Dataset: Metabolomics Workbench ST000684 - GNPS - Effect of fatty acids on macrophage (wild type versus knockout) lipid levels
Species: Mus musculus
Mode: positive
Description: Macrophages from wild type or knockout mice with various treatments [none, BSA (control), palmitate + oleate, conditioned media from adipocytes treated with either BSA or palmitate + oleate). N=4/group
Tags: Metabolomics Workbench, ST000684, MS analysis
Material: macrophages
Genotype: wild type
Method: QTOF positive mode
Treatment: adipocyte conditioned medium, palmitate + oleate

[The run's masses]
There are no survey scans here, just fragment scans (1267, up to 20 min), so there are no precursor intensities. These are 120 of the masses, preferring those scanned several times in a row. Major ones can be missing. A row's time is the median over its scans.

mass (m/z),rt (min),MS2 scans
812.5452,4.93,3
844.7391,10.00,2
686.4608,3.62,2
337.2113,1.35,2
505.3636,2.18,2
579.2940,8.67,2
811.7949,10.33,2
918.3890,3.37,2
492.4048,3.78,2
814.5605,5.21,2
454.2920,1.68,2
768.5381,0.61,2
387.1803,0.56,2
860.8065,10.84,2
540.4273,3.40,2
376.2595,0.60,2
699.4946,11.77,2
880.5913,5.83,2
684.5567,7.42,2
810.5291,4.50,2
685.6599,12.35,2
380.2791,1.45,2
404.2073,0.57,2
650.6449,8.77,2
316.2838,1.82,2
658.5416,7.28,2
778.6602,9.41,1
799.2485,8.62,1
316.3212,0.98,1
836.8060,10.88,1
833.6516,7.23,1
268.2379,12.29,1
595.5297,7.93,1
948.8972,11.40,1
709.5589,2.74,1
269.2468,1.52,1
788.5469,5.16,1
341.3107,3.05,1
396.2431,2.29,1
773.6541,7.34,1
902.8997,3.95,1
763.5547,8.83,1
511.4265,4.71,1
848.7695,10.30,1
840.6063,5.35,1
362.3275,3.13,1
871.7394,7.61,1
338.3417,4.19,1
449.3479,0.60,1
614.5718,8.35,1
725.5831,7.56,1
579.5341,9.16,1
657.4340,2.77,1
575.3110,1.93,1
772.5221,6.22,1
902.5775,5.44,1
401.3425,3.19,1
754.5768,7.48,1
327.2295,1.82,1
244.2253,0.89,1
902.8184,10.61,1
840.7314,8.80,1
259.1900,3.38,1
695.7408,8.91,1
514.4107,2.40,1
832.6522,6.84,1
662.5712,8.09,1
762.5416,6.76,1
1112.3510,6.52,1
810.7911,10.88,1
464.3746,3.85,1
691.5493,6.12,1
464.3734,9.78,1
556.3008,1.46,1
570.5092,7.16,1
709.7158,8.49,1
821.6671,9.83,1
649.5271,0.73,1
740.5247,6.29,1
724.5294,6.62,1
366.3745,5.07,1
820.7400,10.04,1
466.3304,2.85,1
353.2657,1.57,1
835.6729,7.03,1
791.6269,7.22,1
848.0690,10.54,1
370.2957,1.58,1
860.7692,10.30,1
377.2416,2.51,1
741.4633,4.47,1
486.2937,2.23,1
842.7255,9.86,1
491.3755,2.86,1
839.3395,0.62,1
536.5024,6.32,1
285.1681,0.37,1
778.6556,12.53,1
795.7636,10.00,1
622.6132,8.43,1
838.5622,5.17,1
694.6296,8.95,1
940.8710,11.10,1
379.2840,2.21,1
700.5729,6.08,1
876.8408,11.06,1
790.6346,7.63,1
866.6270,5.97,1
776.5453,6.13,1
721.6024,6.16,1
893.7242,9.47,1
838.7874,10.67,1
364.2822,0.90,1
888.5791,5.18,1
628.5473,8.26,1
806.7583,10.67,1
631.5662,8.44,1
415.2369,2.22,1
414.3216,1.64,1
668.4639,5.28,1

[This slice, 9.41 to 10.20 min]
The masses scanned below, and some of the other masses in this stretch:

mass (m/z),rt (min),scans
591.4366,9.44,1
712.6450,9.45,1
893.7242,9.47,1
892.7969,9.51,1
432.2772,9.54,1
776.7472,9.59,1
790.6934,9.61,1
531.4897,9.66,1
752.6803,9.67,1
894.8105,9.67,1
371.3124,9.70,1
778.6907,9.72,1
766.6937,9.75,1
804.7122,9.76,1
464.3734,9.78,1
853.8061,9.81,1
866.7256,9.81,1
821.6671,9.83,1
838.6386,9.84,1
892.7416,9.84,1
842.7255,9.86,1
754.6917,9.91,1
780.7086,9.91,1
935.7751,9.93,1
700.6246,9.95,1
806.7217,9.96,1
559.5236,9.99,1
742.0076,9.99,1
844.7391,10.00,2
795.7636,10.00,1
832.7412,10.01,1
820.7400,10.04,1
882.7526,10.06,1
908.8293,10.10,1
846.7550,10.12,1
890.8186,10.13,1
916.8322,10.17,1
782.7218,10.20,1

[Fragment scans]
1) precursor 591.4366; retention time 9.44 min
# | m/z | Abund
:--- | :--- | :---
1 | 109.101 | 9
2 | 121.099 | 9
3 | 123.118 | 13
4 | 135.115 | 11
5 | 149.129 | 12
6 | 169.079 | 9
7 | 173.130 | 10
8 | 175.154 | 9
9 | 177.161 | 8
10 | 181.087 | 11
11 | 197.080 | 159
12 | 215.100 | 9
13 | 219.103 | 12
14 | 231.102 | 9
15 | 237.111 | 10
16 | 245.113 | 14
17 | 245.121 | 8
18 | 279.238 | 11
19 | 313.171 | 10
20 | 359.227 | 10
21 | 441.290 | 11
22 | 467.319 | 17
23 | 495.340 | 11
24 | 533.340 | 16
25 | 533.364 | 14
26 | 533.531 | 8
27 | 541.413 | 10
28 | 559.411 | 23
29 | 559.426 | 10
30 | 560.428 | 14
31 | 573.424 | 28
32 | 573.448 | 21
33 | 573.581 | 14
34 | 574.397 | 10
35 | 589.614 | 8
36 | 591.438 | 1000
Mass differences fit H2O to 573.424, CH4O to 559.411. By mass alone: 109.101 C8H13+.

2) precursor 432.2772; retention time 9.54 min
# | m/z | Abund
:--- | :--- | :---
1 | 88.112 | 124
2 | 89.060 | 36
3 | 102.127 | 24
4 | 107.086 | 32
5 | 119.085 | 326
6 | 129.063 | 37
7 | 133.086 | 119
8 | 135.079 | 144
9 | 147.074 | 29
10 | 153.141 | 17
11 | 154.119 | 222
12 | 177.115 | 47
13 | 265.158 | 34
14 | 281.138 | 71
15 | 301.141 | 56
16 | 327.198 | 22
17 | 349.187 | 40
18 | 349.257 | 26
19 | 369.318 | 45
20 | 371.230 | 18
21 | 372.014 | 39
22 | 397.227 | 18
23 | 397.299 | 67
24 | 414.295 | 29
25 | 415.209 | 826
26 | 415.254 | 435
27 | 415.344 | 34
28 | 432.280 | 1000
By mass alone: 119.085 C9H11+, 88.112 C5H14N+.

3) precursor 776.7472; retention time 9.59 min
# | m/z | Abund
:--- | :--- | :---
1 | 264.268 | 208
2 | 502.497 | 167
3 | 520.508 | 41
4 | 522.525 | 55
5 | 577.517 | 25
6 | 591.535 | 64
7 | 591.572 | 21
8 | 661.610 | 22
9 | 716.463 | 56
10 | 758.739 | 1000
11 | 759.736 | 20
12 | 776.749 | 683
[M+H]+ of C50H97NO4; a weak lead is CCCCCCCCCCCCCC=CC(O)C(COC(=O)CCCCCCCCCCCCCCC)NC(=O)CCCCCCCCCCCCCCC or something close to it. (p = 0.68).
Annotated peaks:
  264.268 = C18H34N+
  502.497 = C34H64NO+
  520.508 = C34H66NO2+
  522.525 = C34H68NO2+
  591.535 = C38H71O4+ loss of C12H27N
  758.739 = C50H96NO3+ loss of H2O
  776.749 = C50H98NO4+ (precursor)

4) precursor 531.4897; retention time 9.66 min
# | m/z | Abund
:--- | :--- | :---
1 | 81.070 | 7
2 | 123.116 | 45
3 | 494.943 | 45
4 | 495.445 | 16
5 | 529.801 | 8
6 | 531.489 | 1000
By mass alone: 123.116 C9H15+, 81.070 C6H9+.

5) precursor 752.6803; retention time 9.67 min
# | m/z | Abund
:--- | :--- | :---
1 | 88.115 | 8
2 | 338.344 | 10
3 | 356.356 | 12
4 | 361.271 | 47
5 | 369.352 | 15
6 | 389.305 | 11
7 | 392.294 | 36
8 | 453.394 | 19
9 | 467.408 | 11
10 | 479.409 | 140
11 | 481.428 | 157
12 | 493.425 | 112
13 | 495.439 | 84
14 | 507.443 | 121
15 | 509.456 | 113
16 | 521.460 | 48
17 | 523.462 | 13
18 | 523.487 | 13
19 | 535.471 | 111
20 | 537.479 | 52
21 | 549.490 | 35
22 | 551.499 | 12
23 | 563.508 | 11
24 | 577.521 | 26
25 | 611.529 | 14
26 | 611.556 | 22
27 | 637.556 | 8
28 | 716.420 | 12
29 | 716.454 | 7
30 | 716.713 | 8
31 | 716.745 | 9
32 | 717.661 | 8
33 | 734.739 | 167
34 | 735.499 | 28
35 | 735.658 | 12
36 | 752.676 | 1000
Composition C46H90NO6+; not identified further. (p = 1.00).
Annotated peaks:
  369.352 = C27H45+
  389.305 = C25H41O3+
  453.394 = C28H53O4+
  467.408 = C29H55O4+
  479.409 = C30H55O4+
  493.425 = C31H57O4+
  495.439 = C31H59O4+
  507.443 = C32H59O4+
  509.456 = C32H61O4+
  535.471 = C34H63O4+
  549.490 = C35H65O4+
  551.499 = C35H67O4+
  577.521 = C37H69O4+ loss of C9H21NO2
  752.676 = C46H90NO6+ (precursor)

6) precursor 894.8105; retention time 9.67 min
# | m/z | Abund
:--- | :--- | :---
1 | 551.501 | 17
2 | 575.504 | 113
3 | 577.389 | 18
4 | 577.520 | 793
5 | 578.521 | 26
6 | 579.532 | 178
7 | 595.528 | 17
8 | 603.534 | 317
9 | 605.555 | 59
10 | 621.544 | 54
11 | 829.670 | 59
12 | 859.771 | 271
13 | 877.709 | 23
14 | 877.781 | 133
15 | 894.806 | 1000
Ion formula probably C55H108NO7+.
Annotated peaks:
  577.520 = C37H69O4+
  579.532 = C37H71O4+
  621.544 = C39H73O5+
  859.771 = C55H103O6+ loss of H2O + NH3
  877.781 = C55H105O7+ loss of NH3
  894.806 = C55H108NO7+ (precursor)

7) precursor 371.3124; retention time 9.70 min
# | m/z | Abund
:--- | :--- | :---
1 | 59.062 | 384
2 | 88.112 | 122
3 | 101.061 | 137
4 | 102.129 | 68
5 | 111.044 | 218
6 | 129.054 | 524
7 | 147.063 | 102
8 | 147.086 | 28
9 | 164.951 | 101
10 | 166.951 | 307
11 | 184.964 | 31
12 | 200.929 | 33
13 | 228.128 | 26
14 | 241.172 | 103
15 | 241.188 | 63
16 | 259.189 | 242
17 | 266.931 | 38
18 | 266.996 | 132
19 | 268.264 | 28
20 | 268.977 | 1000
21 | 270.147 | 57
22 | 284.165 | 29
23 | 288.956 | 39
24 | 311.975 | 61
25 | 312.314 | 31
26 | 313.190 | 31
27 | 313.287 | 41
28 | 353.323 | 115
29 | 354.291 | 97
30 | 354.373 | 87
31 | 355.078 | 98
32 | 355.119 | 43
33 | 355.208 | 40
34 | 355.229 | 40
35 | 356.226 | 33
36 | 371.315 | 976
By mass alone: 102.129 C6H16N+, 88.112 C5H14N+.

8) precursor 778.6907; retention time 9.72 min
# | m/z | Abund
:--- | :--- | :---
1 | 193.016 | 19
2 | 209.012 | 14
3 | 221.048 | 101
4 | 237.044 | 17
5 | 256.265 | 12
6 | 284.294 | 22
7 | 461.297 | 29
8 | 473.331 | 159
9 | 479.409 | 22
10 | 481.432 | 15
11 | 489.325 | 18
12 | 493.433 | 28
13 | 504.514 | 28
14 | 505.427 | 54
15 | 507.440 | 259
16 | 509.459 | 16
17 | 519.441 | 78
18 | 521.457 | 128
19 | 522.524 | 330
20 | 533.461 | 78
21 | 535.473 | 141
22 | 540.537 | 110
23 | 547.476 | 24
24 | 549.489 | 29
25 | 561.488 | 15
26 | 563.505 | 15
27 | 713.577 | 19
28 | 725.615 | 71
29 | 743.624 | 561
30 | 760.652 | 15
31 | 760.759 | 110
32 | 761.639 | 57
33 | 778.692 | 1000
Ion formula probably C48H92NO6+. A better scan would help confirm this. (p = 0.86).
Annotated peaks:
  504.514 = C34H66NO+
  505.427 = C32H57O4+
  507.440 = C32H59O4+
  519.441 = C33H59O4+
  521.457 = C33H61O4+
  522.524 = C34H68NO2+
  535.473 = C34H63O4+
  540.537 = C34H70NO3+
  549.489 = C35H65O4+
  778.692 = C48H92NO6+ (precursor)

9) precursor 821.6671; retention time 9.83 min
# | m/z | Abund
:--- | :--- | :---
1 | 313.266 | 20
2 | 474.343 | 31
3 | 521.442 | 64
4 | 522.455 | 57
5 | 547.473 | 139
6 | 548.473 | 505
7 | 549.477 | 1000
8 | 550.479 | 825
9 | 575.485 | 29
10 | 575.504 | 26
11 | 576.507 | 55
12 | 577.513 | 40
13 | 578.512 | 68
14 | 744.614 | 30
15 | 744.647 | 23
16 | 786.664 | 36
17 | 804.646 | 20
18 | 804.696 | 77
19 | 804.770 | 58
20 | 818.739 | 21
Composition C51H90NaO6+; not identified further. Another ion of the same compound would help confirm this.

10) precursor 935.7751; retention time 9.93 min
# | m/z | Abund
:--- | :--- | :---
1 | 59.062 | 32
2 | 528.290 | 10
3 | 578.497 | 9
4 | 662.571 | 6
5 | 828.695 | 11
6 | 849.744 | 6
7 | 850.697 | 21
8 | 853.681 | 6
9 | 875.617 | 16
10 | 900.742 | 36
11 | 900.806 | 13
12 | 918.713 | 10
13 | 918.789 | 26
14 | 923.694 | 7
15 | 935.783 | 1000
Ion formula probably C59H103N2O6+. Another ion of the same compound would help confirm this.

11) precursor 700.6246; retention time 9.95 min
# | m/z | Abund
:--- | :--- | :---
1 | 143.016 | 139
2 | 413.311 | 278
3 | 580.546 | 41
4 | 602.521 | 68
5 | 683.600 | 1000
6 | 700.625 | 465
[M+NH4]+ of C42H82O4S; a weak lead is octadecyl 3-(3-octadecoxy-3-oxopropyl)sulfanylpropanoate, CCCCCCCCCCCCCCCCCCOC(=O)CCSCCC(=O)OCCCCCCCCCCCCCCCCCC or something close to it. (p = 0.52).
Annotated peaks:
  143.016 = C6H7O2S+
  580.546 = C37H74NOS+ loss of C5H12O3
  602.521 = C35H72NO4S+ loss of C7H14
  683.600 = C42H83O4S+ loss of NH3
  700.625 = C42H86NO4S+ (precursor)

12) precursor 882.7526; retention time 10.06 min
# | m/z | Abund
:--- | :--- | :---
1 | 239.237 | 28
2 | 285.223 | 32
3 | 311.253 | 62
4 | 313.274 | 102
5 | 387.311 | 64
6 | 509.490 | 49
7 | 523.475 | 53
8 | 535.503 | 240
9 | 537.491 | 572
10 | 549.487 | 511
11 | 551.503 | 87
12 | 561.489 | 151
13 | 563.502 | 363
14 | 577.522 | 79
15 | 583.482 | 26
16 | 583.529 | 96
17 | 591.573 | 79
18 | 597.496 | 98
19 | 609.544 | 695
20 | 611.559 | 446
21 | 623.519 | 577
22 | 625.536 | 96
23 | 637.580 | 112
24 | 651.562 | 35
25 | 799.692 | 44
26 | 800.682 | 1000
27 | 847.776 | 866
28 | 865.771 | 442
Ion formula probably C56H100NO6+. (p = 0.87). Likely class: Glycerolipids.
Annotated peaks:
  313.274 = C19H37O3+
  387.311 = C22H43O5+
  509.490 = C33H65O3+
  537.491 = C37H63NO+•
  549.487 = C35H65O4+
  551.503 = C35H67O4+
  563.502 = C36H67O4+
  583.529 = C36H71O5+
  609.544 = C38H73O5+
  611.559 = C38H75O5+
  625.536 = C38H73O6+
  637.580 = C43H75NO2+•
  799.692 = C55H91O3+
  800.682 = C51H92O6+•

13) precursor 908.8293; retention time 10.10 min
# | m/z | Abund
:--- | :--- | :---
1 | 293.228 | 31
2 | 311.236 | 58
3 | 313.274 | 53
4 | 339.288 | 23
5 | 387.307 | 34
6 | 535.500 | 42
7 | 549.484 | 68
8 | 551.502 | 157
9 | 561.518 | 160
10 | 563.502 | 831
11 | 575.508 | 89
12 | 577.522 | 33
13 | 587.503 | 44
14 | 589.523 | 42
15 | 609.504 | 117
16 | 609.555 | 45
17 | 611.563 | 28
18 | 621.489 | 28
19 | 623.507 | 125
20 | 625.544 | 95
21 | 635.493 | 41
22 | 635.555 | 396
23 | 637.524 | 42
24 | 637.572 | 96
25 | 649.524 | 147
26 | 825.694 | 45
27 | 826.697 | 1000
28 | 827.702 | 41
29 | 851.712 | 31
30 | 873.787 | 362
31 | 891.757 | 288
Ion formula probably C56H110NO7+. Another ion of the same compound would help confirm this.

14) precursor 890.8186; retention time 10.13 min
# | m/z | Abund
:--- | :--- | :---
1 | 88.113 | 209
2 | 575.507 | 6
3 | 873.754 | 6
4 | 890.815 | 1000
Ion formula probably C56H108NO6+. (p = 0.88)

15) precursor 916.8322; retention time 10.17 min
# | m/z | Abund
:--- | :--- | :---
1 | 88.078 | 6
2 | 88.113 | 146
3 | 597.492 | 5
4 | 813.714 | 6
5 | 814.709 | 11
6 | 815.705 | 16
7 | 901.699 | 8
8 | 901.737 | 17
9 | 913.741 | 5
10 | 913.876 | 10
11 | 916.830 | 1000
Ion formula probably C58H110NO6+. (p = 0.67)

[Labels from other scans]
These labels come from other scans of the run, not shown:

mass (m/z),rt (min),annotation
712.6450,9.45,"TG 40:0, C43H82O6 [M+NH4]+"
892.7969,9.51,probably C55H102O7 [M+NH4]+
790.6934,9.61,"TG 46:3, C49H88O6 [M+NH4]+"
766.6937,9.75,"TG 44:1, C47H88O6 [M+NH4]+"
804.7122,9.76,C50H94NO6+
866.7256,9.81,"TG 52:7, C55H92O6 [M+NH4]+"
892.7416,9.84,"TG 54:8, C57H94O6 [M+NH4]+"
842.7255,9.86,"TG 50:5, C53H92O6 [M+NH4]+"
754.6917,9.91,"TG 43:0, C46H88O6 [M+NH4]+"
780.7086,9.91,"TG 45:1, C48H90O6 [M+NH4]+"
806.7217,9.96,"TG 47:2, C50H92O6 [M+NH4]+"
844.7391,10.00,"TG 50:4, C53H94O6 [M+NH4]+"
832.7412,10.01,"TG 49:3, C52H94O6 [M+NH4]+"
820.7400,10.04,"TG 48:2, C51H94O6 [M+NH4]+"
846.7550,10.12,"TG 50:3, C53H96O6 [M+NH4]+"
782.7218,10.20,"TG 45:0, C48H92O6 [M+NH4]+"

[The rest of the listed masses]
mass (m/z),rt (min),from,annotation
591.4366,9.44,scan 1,unknown
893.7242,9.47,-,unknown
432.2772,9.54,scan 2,unknown
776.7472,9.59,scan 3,"tentatively CCCCCCCCCCCCCC=CC(O)C(COC(=O)CCCCCCCCCCCCCCC)NC(=O)CCCCCCCCCCCCCCC or an isomer, C50H97NO4 [M+H]+"
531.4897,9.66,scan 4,unknown
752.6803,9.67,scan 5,C46H90NO6+
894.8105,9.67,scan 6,tentatively C55H108NO7+
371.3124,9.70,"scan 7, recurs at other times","unknown (perhaps background, or a peak's tail)"
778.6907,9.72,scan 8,tentatively C48H92NO6+
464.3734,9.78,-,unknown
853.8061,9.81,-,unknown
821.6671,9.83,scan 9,probably C51H90NaO6+
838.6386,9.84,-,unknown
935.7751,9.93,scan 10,tentatively C59H103N2O6+
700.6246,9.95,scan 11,"tentatively octadecyl 3-(3-octadecoxy-3-oxopropyl)sulfanylpropanoate or an isomer, C42H82O4S [M+NH4]+, usually a lab contaminant"
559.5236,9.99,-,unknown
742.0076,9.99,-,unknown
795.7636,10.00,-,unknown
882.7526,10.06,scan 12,tentatively C56H100NO6+
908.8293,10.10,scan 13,tentatively C56H110NO7+
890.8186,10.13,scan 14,tentatively C56H108NO6+
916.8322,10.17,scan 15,tentatively C58H110NO6+